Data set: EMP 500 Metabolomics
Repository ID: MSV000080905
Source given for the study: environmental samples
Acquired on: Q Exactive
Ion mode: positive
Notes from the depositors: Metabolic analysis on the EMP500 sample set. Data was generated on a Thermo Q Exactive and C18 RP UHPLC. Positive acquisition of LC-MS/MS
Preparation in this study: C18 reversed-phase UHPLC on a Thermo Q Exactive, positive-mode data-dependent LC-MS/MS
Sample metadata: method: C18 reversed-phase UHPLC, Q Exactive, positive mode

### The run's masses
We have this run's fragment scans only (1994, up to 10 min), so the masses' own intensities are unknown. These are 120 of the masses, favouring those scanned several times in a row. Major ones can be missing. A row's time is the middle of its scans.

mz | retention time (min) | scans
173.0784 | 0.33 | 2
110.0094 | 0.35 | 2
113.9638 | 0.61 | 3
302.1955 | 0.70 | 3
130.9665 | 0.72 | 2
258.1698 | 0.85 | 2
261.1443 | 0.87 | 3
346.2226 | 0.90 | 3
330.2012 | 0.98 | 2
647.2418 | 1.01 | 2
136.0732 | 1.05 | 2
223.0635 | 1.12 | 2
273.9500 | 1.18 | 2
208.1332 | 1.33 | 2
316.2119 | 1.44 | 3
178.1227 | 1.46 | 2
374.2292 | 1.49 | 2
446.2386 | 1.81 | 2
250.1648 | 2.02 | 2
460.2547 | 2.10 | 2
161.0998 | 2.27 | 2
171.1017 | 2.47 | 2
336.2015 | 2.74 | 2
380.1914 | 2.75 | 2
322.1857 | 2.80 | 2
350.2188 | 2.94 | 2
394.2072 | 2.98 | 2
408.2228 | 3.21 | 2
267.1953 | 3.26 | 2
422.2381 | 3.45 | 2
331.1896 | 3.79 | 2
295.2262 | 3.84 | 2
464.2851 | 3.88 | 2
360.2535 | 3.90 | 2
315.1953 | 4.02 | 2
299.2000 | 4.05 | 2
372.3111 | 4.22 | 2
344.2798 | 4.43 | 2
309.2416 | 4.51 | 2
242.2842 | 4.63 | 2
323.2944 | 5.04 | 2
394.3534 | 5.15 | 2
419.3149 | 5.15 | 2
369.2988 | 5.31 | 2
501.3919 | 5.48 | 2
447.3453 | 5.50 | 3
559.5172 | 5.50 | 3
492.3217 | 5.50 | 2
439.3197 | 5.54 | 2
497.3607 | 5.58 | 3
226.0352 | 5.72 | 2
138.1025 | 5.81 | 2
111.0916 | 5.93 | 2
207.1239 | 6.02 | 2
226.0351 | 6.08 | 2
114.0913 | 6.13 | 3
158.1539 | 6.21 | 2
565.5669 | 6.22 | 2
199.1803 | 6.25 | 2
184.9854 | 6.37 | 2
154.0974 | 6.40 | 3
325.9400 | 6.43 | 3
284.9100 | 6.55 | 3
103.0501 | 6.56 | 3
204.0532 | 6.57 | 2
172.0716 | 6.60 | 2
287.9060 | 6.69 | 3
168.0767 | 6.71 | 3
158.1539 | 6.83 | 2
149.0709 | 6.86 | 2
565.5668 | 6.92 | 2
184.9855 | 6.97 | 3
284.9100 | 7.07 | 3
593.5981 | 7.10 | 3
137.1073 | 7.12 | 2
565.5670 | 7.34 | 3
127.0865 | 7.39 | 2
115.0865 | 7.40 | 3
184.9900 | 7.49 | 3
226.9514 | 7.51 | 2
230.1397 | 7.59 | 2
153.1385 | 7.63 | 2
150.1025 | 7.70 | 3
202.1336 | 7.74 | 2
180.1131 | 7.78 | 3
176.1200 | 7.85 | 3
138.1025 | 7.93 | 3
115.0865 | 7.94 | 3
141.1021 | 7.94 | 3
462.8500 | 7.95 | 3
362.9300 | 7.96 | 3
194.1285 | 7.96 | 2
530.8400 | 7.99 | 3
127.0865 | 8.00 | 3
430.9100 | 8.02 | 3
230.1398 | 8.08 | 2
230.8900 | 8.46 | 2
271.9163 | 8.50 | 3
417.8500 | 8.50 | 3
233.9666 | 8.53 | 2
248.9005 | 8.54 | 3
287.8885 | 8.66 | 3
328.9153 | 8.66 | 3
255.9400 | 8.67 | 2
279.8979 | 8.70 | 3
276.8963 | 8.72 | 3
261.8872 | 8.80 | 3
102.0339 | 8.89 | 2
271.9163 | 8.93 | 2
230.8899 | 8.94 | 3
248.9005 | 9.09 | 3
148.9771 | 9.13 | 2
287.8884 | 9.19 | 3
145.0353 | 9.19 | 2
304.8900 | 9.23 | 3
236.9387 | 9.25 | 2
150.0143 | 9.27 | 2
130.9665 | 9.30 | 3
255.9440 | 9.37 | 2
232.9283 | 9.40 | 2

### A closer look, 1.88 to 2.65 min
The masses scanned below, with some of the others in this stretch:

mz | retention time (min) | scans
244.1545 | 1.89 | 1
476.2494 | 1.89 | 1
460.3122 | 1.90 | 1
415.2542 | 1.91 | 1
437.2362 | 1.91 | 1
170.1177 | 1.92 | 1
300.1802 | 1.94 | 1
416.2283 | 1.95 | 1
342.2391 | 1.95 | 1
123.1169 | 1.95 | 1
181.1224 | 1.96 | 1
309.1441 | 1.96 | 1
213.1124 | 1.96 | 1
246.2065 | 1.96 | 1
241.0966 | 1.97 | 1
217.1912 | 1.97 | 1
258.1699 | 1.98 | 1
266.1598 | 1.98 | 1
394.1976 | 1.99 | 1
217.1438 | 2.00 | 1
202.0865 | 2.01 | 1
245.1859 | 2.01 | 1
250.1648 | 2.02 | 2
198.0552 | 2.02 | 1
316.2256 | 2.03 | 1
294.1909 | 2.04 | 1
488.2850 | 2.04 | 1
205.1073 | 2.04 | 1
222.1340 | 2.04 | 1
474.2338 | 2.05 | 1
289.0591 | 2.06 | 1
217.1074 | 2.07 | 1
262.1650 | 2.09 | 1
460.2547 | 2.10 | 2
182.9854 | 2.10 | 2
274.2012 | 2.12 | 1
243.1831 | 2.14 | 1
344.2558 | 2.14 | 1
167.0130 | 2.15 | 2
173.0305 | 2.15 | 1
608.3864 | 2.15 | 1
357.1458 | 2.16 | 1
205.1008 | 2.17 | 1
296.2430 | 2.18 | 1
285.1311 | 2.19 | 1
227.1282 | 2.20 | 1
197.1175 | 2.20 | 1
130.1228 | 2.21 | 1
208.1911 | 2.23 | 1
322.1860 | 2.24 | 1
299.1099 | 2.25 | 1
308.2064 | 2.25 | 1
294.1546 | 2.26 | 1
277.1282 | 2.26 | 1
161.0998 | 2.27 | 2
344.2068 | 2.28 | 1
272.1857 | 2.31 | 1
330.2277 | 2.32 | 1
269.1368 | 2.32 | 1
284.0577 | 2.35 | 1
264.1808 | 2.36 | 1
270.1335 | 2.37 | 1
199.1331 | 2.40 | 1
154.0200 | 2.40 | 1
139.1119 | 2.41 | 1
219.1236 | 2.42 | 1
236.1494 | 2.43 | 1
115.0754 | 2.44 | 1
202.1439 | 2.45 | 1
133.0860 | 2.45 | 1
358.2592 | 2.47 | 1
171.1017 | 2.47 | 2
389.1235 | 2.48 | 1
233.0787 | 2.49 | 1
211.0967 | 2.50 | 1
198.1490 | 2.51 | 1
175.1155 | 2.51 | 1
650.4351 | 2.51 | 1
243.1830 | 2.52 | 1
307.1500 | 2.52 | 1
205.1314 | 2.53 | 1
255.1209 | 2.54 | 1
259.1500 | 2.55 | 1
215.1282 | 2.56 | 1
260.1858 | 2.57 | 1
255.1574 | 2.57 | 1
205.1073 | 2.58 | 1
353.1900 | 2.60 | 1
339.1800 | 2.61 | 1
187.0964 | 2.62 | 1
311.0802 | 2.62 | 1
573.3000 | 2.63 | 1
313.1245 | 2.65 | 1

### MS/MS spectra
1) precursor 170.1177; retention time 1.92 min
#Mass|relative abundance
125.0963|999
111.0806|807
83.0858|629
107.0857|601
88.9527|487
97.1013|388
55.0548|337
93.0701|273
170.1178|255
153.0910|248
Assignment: The ion is C9H16NO2+.
Peak assignments:
  170.1178 = precursor
  153.0910 = C9H13O2+ (NH3 lost)
  125.0963 = C8H13O+ (CH3NO lost)
  111.0806 = C7H11O+ (C2H5NO lost)
  107.0857 = C8H11+ (CH5NO2 lost)
  97.1013 = C7H13+ (C2H3NO2 lost)
  93.0701 = C7H9+ (C2H7NO2 lost)
  83.0858 = C6H11+ (C3H5NO2 lost)
  55.0548 = C4H7+

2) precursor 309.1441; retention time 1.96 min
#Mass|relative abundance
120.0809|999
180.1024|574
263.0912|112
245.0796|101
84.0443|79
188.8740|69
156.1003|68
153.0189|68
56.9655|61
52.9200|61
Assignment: C15H21N2O5+; most likely C15H20N2O5 as [M+H]+. No structure assigned. Likely class: Carboxylic acids and derivatives.
Structure candidates for C15H20N2O5 [M+H]+, most likely first:
  COC(=O)C(Cc1ccccc1)NC(=O)CCC(N)C(=O)O (in silico), p=0.23
  not listed, p=0.77
Peak assignments:
  263.0912 = C14H15O5+ (CH6N2 lost)
  245.0796 = C14H13O4+
  180.1024 = C10H14NO2+
  153.0189 = C7H5O4+
  120.0809 = C8H10N+
  84.0443 = C4H6NO+

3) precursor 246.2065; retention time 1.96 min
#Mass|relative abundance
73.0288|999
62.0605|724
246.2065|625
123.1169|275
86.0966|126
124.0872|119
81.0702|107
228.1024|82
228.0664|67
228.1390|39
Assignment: The ion is C13H28NO3+.
Peak assignments:
  246.2065 = precursor
  123.1169 = C9H15+
  86.0966 = C5H12N+
  81.0702 = C6H9+
  73.0288 = C3H5O2+
  62.0605 = C2H8NO+

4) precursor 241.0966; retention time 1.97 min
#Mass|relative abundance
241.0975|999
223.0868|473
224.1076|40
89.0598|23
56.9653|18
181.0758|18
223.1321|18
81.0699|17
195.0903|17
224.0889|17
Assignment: The ion is C14H13N2O2+.
Peak assignments:
  241.0975 = precursor
  223.0868 = C14H11N2O+ (H2O lost)

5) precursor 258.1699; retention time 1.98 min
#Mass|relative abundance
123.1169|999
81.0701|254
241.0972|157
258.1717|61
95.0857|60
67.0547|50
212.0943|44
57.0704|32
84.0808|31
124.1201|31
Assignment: C13H24NO4+; most likely C13H20O4 as [M+NH4]+. No structure assigned.
Peak assignments:
  258.1717 = precursor
  123.1169 = C9H15+
  95.0857 = C7H11+
  81.0701 = C6H9+
  67.0547 = C5H7+

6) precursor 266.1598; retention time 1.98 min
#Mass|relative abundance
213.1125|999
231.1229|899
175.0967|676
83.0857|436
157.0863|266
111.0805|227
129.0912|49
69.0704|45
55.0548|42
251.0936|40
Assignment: Tentatively the lipid MG 8:1;O2 (C11H20O6, [M+NH4]+).
Peak assignments:
  231.1229 = C11H19O5+ (H2O + NH3 lost)
  213.1125 = C11H17O4+ (2 H2O + NH3 lost)
  175.0967 = C8H15O4+ (C3H9NO2 lost)
  157.0863 = C8H13O3+
  129.0912 = C7H13O2+
  111.0805 = C7H11O+
  83.0857 = C6H11+
  69.0704 = C5H9+
  55.0548 = C4H7+

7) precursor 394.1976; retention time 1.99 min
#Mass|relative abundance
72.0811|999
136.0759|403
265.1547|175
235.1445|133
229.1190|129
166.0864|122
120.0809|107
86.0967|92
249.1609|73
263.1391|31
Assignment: C19H28N3O6+; most likely C19H27N3O6 as [M+H]+. No structure assigned.
Structure candidates for C19H27N3O6 [M+H]+, most likely first:
  Glu-Val-Phe, CC(C)C(NC(=O)C(N)CCC(=O)O)C(=O)NC(Cc1ccccc1)C(=O)O, p=0.10
  CC(C)C(NC(=O)CCC(N)C(=O)O)C(=O)NC(Cc1ccccc1)C(=O)O (in silico), p=0.10
  Val-Phe-Glu, CC(C)C(N)C(=O)NC(Cc1ccccc1)C(=O)NC(CCC(=O)O)C(=O)O, p=0.04
  Val-Glu-Phe, CC(C)C(N)C(=O)NC(CCC(=O)O)C(=O)NC(Cc1ccccc1)C(=O)O, p=0.04
  not listed, p=0.72
Peak assignments:
  265.1547 = C14H21N2O3+
  249.1609 = C14H21N2O2+
  235.1445 = C13H19N2O2+
  229.1190 = C10H17N2O4+
  166.0864 = C9H12NO2+
  136.0759 = C8H10NO+
  120.0809 = C8H10N+
  86.0967 = C5H12N+
  72.0811 = C4H10N+

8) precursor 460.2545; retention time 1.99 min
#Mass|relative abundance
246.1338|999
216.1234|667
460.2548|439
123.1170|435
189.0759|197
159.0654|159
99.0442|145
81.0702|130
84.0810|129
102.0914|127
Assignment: C22H38NO9+; most likely C22H37NO9 as [M+H]+. No structure assigned.
Structure candidates for C22H37NO9 [M+H]+, most likely first:
  COC(=O)CCC(=O)OC1CC(C)(C)N(CCOC(=O)CCC(=O)OCCO)C(C)(C)C1 (in silico), p=0.20
  not listed, p=0.80
Peak assignments:
  460.2548 = precursor
  246.1338 = C11H20NO5+
  216.1234 = C10H18NO4+
  189.0759 = C8H13O5+
  159.0654 = C7H11O4+
  123.1170 = C9H15+
  102.0914 = C5H12NO+
  99.0442 = C5H7O2+
  84.0810 = C5H10N+
  81.0702 = C6H9+

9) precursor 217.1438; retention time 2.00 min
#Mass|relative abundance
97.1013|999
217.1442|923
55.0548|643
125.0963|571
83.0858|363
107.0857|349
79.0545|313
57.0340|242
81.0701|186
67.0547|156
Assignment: Tentatively the lipid MG 8:0;O (C11H22O5, [M+H-H2O]+).
Peak assignments:
  217.1442 = precursor
  125.0963 = C8H13O+ (C3H8O3 lost)
  107.0857 = C8H11+
  97.1013 = C7H13+
  83.0858 = C6H11+
  81.0701 = C6H9+
  79.0545 = C6H7+
  67.0547 = C5H7+
  57.0340 = C3H5O+
  55.0548 = C4H7+

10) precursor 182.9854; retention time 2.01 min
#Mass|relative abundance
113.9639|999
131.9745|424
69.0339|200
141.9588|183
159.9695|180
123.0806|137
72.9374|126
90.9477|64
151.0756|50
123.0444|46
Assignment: Reads as inorganic or metal-containing ion.

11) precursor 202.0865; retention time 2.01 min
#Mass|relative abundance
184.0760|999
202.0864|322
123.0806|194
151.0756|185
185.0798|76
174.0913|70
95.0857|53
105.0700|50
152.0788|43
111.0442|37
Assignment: Ion C12H12NO2+; neutral C12H11NO2, RDBE 8; structure open.
Peak assignments:
  202.0864 = precursor
  184.0760 = C12H10NO+ (H2O lost)
  174.0913 = C11H12NO+ (CO lost)
  105.0700 = C8H9+ (C4H3NO2 lost)

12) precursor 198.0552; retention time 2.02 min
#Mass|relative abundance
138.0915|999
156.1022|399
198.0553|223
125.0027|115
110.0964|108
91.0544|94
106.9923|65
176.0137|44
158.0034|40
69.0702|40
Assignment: Not annotated.

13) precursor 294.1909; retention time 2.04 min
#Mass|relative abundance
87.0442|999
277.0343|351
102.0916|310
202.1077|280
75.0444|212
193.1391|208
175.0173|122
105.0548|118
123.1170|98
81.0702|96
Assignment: Tentative composition C13H28NO6+. This scan alone may not settle the call.
Structure candidates for C13H24O6 [M+NH4]+, most likely first:
  C#CCOCCOCCOCCOCCOCCO, p=0.11
  not listed, p=0.89
Peak assignments:
  123.1170 = C9H15+
  105.0548 = C4H9O3+
  102.0916 = C5H12NO+
  87.0442 = C4H7O2+
  81.0702 = C6H9+
  75.0444 = C3H7O2+

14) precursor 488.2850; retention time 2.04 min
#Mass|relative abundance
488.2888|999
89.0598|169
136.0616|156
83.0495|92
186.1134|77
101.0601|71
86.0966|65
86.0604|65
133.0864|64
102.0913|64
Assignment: Tentative composition C25H38N5O5+. This scan alone may not settle the call.
Peak assignments:
  488.2888 = precursor
  186.1134 = C9H16NO3+
  136.0616 = C5H6N5+
  102.0913 = C5H12NO+
  101.0601 = C5H9O2+
  86.0966 = C5H12N+
  86.0604 = C4H8NO+
  83.0495 = C5H7O+

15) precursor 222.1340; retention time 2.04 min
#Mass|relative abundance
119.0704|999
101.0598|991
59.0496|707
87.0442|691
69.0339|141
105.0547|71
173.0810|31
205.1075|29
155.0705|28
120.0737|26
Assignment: C9H20NO5+; most likely C9H16O5 as [M+NH4]+. No structure assigned.
Structure candidates for C9H16O5 [M+NH4]+, most likely first:
  [(2R)-4-methoxy-4-oxobutan-2-yl] (3R)-3-hydroxybutanoate, COC(=O)CC(C)OC(=O)CC(C)O (in silico), p=0.15
  not listed, p=0.85
Peak assignments:
  119.0704 = C5H11O3+
  105.0547 = C4H9O3+
  101.0598 = C5H9O2+
  87.0442 = C4H7O2+
  69.0339 = C4H5O+
  59.0496 = C3H7O+

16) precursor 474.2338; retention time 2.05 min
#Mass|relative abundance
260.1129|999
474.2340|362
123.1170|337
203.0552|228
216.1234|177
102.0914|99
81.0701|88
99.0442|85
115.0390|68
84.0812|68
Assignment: Tentative composition C22H36NO10+.
Peak assignments:
  474.2340 = precursor
  260.1129 = C11H18NO6+
  216.1234 = C10H18NO4+
  203.0552 = C8H11O6+
  123.1170 = C9H15+
  115.0390 = C5H7O3+
  102.0914 = C5H12NO+
  99.0442 = C5H7O2+
  84.0812 = C5H10N+
  81.0701 = C6H9+

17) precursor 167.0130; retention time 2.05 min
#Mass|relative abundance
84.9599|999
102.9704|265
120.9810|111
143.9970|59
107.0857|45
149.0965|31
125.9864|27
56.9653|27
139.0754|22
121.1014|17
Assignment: Reads as inorganic or metal-containing ion.

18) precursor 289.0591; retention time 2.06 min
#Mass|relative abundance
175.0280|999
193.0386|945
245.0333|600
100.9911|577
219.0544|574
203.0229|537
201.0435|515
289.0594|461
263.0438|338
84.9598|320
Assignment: Reads as calcium adduct ion (CaC10H17O7+).

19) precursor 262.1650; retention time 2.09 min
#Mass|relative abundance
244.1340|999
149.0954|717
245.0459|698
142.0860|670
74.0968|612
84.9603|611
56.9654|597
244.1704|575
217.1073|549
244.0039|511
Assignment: The ion is C12H24NO5+. This scan alone may not settle the call.

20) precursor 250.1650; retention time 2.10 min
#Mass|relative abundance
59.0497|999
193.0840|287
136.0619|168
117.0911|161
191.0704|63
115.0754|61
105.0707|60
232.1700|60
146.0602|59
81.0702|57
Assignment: Tentative composition C11H24NO5+.
Peak assignments:
  117.0911 = C6H13O2+
  115.0754 = C6H11O2+
  105.0707 = C8H9+
  81.0702 = C6H9+
  59.0497 = C3H7O+

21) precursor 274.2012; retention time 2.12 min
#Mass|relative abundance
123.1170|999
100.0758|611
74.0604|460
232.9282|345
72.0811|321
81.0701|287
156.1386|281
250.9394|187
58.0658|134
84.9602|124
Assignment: C14H28NO4+; most likely C14H27NO4 as [M+H]+. No structure assigned.
Peak assignments:
  156.1386 = C9H18NO+
  123.1170 = C9H15+
  100.0758 = C5H10NO+
  81.0701 = C6H9+
  74.0604 = C3H8NO+
  72.0811 = C4H10N+
  58.0658 = C3H8N+

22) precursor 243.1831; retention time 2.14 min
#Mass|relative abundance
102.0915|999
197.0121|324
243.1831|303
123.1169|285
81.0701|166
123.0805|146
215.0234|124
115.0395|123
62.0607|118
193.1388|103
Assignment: Small ions: 123.1169 C9H15+, 81.0701 C6H9+, 62.0607 C2H8NO+.

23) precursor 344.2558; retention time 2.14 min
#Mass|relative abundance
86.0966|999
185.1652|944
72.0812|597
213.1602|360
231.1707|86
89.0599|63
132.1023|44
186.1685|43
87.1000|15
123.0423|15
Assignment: C17H34N3O4+; most likely C17H33N3O4 as [M+H]+. No structure assigned. Likely class: Polypeptides.
Structure candidates for C17H33N3O4 [M+H]+, most likely first:
  Val-Ile-Ile, CCC(C)C(NC(=O)C(NC(=O)C(N)C(C)C)C(C)CC)C(=O)O, p=0.06
  Val-Ile-Leu, CCC(C)C(NC(=O)C(N)C(C)C)C(=O)NC(CC(C)C)C(=O)O, p=0.04
  Val-Leu-Ile, CCC(C)C(NC(=O)C(CC(C)C)NC(=O)C(N)C(C)C)C(=O)O, p=0.03
  not listed, p=0.87
Peak assignments:
  231.1707 = C11H23N2O3+
  213.1602 = C11H21N2O2+
  185.1652 = C10H21N2O+
  132.1023 = C6H14NO2+
  86.0966 = C5H12N+
  72.0812 = C4H10N+

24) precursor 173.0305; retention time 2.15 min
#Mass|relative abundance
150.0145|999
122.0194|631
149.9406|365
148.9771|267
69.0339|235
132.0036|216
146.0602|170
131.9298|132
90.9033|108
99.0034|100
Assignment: Reads as inorganic or metal-containing ion. This scan alone may not settle the call.

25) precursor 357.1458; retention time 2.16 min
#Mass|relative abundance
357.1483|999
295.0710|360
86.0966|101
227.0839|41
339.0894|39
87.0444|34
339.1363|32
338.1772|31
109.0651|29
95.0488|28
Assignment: Small ions: 109.0651 C7H9O+, 87.0444 C4H7O2+, 86.0966 C5H12N+. Possible markers: 86.0966 (leucine or isoleucine immonium). Ranked ion formulas (unconfirmed): C14H26N2NaO5S+, score 0.08.

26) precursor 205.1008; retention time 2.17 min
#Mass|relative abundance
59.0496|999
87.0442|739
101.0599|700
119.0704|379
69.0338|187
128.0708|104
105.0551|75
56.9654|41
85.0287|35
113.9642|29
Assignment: Tentative composition C8H17N2O2S+. The call may need more than this one scan.
Peak assignments:
  128.0708 = C6H10NO2+ (C2H7NS lost)
  101.0599 = C5H9O2+
  87.0442 = C4H7O2+
  69.0338 = C4H5O+
  59.0496 = C3H7O+

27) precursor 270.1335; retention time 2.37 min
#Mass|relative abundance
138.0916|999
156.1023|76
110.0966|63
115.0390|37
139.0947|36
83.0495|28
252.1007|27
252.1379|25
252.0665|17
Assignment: Mass differences fit C5H8O4 to 138.0916. Ranked ion formulas (unconfirmed): C13H20NO5+, score 0.77. The first would be C13H19NO5 as [M+H]+. If C13H20NO5+: fragment formulas: 156.1023 C8H14NO2+, 138.0916 C8H12NO+, 110.0966 C7H12N+.

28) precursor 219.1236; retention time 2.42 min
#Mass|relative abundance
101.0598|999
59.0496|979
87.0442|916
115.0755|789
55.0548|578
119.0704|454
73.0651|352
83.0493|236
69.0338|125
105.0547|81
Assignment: C10H19O5+; most likely C10H18O5 as [M+H]+. No structure assigned.
Structure candidates for C10H18O5 [M+H]+, most likely first:
  3-(3-hydroxypentanoyloxy)pentanoic acid, CCC(O)CC(=O)OC(CC)CC(=O)O, p=0.04
  methyl 3-(3-hydroxybutanoyloxy)pentanoate, CCC(CC(=O)OC)OC(=O)CC(C)O, p=0.04
  3-(3-hydroxyhexanoyloxy)butanoic acid, CCCC(O)CC(=O)OC(C)CC(=O)O, p=0.04
  not listed, p=0.88
Peak assignments:
  119.0704 = C5H11O3+
  115.0755 = C6H11O2+
  105.0547 = C4H9O3+
  101.0598 = C5H9O2+
  87.0442 = C4H7O2+
  83.0493 = C5H7O+
  73.0651 = C4H9O+
  69.0338 = C4H5O+
  59.0496 = C3H7O+
  55.0548 = C4H7+

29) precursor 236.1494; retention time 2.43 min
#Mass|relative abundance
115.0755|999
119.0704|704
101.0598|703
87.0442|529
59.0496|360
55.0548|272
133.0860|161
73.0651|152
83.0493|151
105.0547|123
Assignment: Elutes with scan 28, and the two masses fit one molecule, C10H18O5, as [M+H]+ there and [M+NH4]+ here. That would make the ion C10H22NO5+.
Peak assignments:
  133.0860 = C6H13O3+
  119.0704 = C5H11O3+
  115.0755 = C6H11O2+
  105.0547 = C4H9O3+
  101.0598 = C5H9O2+
  87.0442 = C4H7O2+
  83.0493 = C5H7O+
  73.0651 = C4H9O+
  59.0496 = C3H7O+
  55.0548 = C4H7+

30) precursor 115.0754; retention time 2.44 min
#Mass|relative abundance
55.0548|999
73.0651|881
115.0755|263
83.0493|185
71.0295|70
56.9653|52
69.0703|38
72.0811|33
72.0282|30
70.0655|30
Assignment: The ion is C6H11O2+.
Peak assignments:
  115.0755 = precursor
  83.0493 = C5H7O+ (CH4O lost)
  73.0651 = C4H9O+ (C2H2O lost)
  55.0548 = C4H7+ (C2H4O2 lost)

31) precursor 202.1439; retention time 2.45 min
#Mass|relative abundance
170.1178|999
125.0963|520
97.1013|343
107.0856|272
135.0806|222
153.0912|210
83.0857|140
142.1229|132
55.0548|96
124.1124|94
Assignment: C10H20NO3+; most likely C10H19NO3 as [M+H]+. No structure assigned. Likely class: Fatty Acyls.
Structure candidates for C10H19NO3 [M+H]+, most likely first:
  methyl 9-amino-9-oxononanoate, COC(=O)CCCCCCCC(N)=O, p=0.42
  10-amino-10-oxodecanoic acid, NC(=O)CCCCCCCCC(=O)O, p=0.03
  8-amino-3,6-dimethyl-8-oxooctanoic acid, CC(CCC(C)CC(=O)O)CC(N)=O, p=0.03
  not listed, p=0.52
Peak assignments:
  170.1178 = C9H16NO2+ (CH4O lost)
  153.0912 = C9H13O2+
  142.1229 = C8H16NO+ (C2H4O2 lost)
  135.0806 = C9H11O+
  125.0963 = C8H13O+ (C2H7NO2 lost)
  124.1124 = C8H14N+ (C2H6O3 lost)
  107.0856 = C8H11+
  97.1013 = C7H13+
  83.0857 = C6H11+
  55.0548 = C4H7+

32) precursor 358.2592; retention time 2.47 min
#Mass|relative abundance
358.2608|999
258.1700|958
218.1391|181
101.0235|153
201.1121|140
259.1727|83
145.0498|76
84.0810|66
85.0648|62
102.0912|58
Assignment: C19H36NO5+; most likely C19H35NO5 as [M+H]+. No structure assigned.
Structure candidates for C19H35NO5 [M+H]+, most likely first:
  CCCCOC(=O)CCC(=O)OCCN1C(C)(C)CC(O)CC1(C)C (in silico), p=0.20
  CC(C)COC(=O)CCC(=O)OCCN1C(C)(C)CC(O)CC1(C)C (in silico), p=0.03
  not listed, p=0.77
Peak assignments:
  358.2608 = precursor
  258.1700 = C13H24NO4+
  218.1391 = C10H20NO4+
  201.1121 = C10H17O4+
  145.0498 = C6H9O4+
  102.0912 = C5H12NO+
  101.0235 = C4H5O3+
  85.0648 = C5H9O+
  84.0810 = C5H10N+

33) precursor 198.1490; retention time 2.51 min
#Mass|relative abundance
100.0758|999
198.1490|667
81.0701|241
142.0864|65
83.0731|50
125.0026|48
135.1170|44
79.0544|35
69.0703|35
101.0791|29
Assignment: The ion is C11H20NO2+.
Peak assignments:
  198.1490 = precursor
  142.0864 = C7H12NO2+ (C4H8 lost)
  135.1170 = C10H15+ (CH5NO2 lost)
  100.0758 = C5H10NO+ (C6H10O lost)
  81.0701 = C6H9+

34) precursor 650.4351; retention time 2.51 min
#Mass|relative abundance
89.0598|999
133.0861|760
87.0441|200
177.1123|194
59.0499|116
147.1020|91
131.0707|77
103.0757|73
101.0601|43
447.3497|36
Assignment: C29H64NO14+; most likely C29H60O14 as [M+NH4]+. No structure assigned. Likely class: Organooxygen compounds.
Peak assignments:
  177.1123 = C8H17O4+
  147.1020 = C7H15O3+
  133.0861 = C6H13O3+
  131.0707 = C6H11O3+
  103.0757 = C5H11O2+
  101.0601 = C5H9O2+
  89.0598 = C4H9O2+
  87.0441 = C4H7O2+
  59.0499 = C3H7O+

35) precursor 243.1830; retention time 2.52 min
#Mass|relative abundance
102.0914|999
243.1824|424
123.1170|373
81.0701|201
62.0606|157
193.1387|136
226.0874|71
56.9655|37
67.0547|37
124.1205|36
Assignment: Small ions: 123.1170 C9H15+, 81.0701 C6H9+, 62.0606 C2H8NO+.

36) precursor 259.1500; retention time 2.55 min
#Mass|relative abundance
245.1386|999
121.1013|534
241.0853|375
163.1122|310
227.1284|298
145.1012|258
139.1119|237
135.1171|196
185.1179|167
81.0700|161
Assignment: Small ions: 145.1012 C11H13+, 135.1171 C10H15+, 121.1013 C9H13+, 81.0700 C6H9+.

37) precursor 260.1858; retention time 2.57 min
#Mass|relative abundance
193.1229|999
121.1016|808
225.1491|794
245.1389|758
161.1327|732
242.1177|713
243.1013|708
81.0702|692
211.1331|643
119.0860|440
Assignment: The ion is C13H26NO4+.
Peak assignments:
  225.1491 = C13H21O3+ (H2O + NH3 lost)
  211.1331 = C12H19O3+
  193.1229 = C12H17O2+
  161.1327 = C12H17+
  121.1016 = C9H13+
  119.0860 = C9H11+
  81.0702 = C6H9+

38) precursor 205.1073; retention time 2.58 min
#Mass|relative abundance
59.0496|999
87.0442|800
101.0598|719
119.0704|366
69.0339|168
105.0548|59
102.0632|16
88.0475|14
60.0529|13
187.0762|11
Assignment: C9H17O5+; most likely C9H16O5 as [M+H]+. No structure assigned.
Structure candidates for C9H16O5 [M+H]+, most likely first:
  [(2R)-4-methoxy-4-oxobutan-2-yl] (3R)-3-hydroxybutanoate, COC(=O)CC(C)OC(=O)CC(C)O (in silico), p=0.11
  not listed, p=0.89
Peak assignments:
  119.0704 = C5H11O3+ (C4H6O2 lost)
  105.0548 = C4H9O3+
  101.0598 = C5H9O2+
  87.0442 = C4H7O2+
  69.0339 = C4H5O+
  59.0496 = C3H7O+

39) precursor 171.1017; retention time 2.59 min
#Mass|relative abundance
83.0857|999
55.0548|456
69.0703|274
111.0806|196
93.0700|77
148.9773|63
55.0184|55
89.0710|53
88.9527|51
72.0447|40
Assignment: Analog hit: Suberic acid | O=C(O)CCCCCCC(=O)O | [M+H-H2O]+ | delta +14.0157 | +CH2. 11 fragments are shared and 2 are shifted. That gives C9H15O3+. Most simply one more CH2 (methylated form or homolog), position undetermined. The scaffold is a hypothesis.
Peak assignments:
  111.0806 = C7H11O+ (C2H4O2 lost)
  93.0700 = C7H9+ (C2H6O3 lost)
  83.0857 = C6H11+ (C3H4O3 lost)
  69.0703 = C5H9+
  55.0548 = C4H7+
  55.0184 = C3H3O+

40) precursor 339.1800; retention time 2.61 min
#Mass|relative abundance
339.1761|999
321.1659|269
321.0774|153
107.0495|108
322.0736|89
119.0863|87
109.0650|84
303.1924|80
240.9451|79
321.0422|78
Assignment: Small ions: 119.0863 C9H11+, 107.0495 C7H7O+.

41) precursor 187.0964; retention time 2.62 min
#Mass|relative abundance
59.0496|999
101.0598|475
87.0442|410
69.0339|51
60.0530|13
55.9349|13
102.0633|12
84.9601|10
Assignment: Comes out with scan 38, and the two masses fit one molecule, C9H16O5, as [M+H]+ there and [M+H-H2O]+ here. So this ion is probably C9H15O4+.
Peak assignments:
  101.0598 = C5H9O2+ (C4H6O2 lost)
  87.0442 = C4H7O2+
  69.0339 = C4H5O+
  59.0496 = C3H7O+

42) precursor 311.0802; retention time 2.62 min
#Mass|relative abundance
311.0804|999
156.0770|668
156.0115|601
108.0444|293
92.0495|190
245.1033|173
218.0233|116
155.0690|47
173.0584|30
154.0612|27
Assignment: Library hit: Sulfadimethoxine; C12H14N4O4S; [M+H]+; COc1cc(NS(=O)(=O)c2ccc(N)cc2)nc(OC)n1. Could also be Sulfadoxine (COc1ncnc(NS(=O)(=O)c2ccc(N)cc2)c1OC). Class: Benzenoids / Benzene and substituted derivatives.
Peak assignments:
  311.0804 = precursor
  245.1033 = C12H13N4O2+ (H2O2S lost)
  218.0233 = C6H8N3O4S+ (C6H7N lost)
  156.0770 = C6H10N3O2+
  156.0115 = C6H6NO2S+
  154.0612 = C6H8N3O2+
  108.0444 = C6H6NO+
  92.0495 = C6H6N+

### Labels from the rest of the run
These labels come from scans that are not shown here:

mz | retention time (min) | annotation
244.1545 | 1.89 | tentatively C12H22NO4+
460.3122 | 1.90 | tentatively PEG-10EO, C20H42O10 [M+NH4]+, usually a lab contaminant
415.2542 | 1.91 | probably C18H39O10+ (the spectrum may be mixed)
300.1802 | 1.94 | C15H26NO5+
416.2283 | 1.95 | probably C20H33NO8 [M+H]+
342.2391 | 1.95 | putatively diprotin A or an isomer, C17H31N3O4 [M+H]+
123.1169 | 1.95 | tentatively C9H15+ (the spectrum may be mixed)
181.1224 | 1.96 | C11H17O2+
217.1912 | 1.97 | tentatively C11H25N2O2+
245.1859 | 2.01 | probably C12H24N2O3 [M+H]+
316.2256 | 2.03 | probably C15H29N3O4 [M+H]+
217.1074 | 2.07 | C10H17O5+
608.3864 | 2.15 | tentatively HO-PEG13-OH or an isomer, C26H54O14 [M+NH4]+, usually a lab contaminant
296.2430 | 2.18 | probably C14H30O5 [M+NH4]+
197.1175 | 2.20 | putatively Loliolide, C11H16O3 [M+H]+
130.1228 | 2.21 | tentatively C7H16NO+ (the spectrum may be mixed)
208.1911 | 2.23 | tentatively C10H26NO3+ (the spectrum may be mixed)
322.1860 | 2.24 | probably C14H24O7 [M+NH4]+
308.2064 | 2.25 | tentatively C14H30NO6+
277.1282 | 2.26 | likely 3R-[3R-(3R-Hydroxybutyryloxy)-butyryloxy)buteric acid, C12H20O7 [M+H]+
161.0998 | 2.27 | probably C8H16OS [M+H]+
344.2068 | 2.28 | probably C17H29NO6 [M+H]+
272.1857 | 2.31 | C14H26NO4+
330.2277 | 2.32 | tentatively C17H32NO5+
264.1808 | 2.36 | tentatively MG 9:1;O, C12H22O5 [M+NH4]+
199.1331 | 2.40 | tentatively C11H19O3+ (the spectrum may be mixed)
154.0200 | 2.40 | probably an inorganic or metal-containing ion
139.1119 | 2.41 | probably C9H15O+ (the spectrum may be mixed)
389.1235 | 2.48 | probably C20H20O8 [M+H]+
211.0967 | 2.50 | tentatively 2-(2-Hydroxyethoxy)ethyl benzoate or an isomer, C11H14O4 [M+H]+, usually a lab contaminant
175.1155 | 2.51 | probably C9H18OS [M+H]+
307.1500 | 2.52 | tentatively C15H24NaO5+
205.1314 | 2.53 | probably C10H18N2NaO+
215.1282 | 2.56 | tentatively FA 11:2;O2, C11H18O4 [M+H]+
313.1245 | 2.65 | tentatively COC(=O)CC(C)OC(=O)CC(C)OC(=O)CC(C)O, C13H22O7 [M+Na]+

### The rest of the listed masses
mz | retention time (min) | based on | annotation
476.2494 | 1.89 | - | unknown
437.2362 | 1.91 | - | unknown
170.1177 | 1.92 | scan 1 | C9H16NO2+
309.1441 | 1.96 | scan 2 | probably C15H20N2O5 [M+H]+
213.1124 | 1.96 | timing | probably [M+H-2H2O]+ of the molecule that gives 266.1598 (tentatively MG 8:1;O2)
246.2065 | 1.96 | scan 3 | C13H28NO3+
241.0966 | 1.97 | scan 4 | C14H13N2O2+
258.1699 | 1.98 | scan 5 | probably C13H20O4 [M+NH4]+
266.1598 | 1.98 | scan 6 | tentatively MG 8:1;O2, C11H20O6 [M+NH4]+
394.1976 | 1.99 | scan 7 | probably C19H27N3O6 [M+H]+
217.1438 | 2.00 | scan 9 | tentatively MG 8:0;O, C11H22O5 [M+H-H2O]+
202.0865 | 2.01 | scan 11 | C12H12NO2+
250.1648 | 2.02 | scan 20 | tentatively C11H24NO5+
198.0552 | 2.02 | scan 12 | unknown
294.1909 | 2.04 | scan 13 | tentatively C13H28NO6+
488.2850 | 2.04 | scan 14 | tentatively C25H38N5O5+
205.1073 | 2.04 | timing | probably [M+H]+ of the molecule that gives 222.1340 (C9H16O5)
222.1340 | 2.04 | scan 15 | probably C9H16O5 [M+NH4]+
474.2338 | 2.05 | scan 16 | tentatively C22H36NO10+
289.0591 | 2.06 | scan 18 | probably a calcium adduct ion
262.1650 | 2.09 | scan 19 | probably C12H24NO5+
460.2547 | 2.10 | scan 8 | probably C22H37NO9 [M+H]+
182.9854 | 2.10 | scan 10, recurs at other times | probably an inorganic or metal-containing ion (perhaps background, or a peak's tail)
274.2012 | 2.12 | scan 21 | probably C14H27NO4 [M+H]+
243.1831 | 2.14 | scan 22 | unknown
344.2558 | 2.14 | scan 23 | probably C17H33N3O4 [M+H]+
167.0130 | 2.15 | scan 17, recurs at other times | probably an inorganic or metal-containing ion (perhaps background, or a peak's tail)
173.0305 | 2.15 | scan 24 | probably an inorganic or metal-containing ion
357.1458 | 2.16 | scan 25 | unknown
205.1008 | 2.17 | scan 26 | tentatively C8H17N2O2S+
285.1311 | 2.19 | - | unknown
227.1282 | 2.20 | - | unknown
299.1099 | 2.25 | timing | probably [M+Na]+ of the molecule that gives 277.1282 (C12H20O7)
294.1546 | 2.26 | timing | probably [M+NH4]+ of the molecule that gives 277.1282 (C12H20O7)
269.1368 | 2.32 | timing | probably [M+Na]+ of the molecule that gives 264.1808 (tentatively MG 9:1;O)
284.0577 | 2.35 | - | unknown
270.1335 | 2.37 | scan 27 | unknown
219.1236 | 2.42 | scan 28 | probably C10H18O5 [M+H]+
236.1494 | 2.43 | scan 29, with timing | probably [M+NH4]+ of the molecule that gives 219.1236 (C10H18O5)
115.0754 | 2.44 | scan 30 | C6H11O2+
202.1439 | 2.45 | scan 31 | probably C10H19NO3 [M+H]+
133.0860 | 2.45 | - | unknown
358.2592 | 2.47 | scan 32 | probably C19H35NO5 [M+H]+
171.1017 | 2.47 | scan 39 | C9H15O3+
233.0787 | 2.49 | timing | probably [M+Na]+ of the molecule that gives 211.0967 (tentatively 2-(2-Hydroxyethoxy)ethyl benzoate or an isomer), usually a lab contaminant
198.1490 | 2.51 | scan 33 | C11H20NO2+
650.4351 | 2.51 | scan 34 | probably C29H60O14 [M+NH4]+
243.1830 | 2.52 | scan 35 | unknown
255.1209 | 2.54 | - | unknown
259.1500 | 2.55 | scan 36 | unknown
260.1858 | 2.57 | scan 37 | C13H26NO4+
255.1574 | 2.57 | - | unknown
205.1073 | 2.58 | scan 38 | probably C9H16O5 [M+H]+
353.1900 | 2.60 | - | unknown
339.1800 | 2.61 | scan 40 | unknown
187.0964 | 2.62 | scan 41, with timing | probably [M+H-H2O]+ of the molecule that gives 205.1073 (C9H16O5)
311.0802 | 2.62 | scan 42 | putatively Sulfadimethoxine or an isomer, C12H14N4O4S [M+H]+, often an added standard
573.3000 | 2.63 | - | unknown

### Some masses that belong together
- At 1.98 min, 2 masses probably come from one molecule, tentatively MG 8:1;O2 (C11H20O6): 266.1598 [M+NH4]+ and 213.1124 [M+H-2H2O]+.
- At 2.04 min, 2 masses probably come from one molecule, C9H16O5: 222.1340 [M+NH4]+ and 205.1073 [M+H]+.
- At 2.26 min, 3 masses probably come from one molecule, likely 3R-[3R-(3R-Hydroxybutyryloxy)-butyryloxy)buteric acid (C12H20O7): 277.1282 [M+H]+, 299.1099 [M+Na]+ and 294.1546 [M+NH4]+.
- At 2.36 min, 2 masses probably come from one molecule, tentatively MG 9:1;O (C12H22O5): 264.1808 [M+NH4]+ and 269.1368 [M+Na]+.
- At 2.42 min, 2 masses probably come from one molecule, C10H18O5: 219.1236 [M+H]+ and 236.1494 [M+NH4]+.
- At 2.50 min, 2 masses probably come from one molecule, tentatively 2-(2-Hydroxyethoxy)ethyl benzoate or an isomer (C11H14O4), usually a lab contaminant: 211.0967 [M+H]+ and 233.0787 [M+Na]+.
- At 2.58 min, 2 masses probably come from one molecule, C9H16O5: 205.1073 [M+H]+ and 187.0964 [M+H-H2O]+.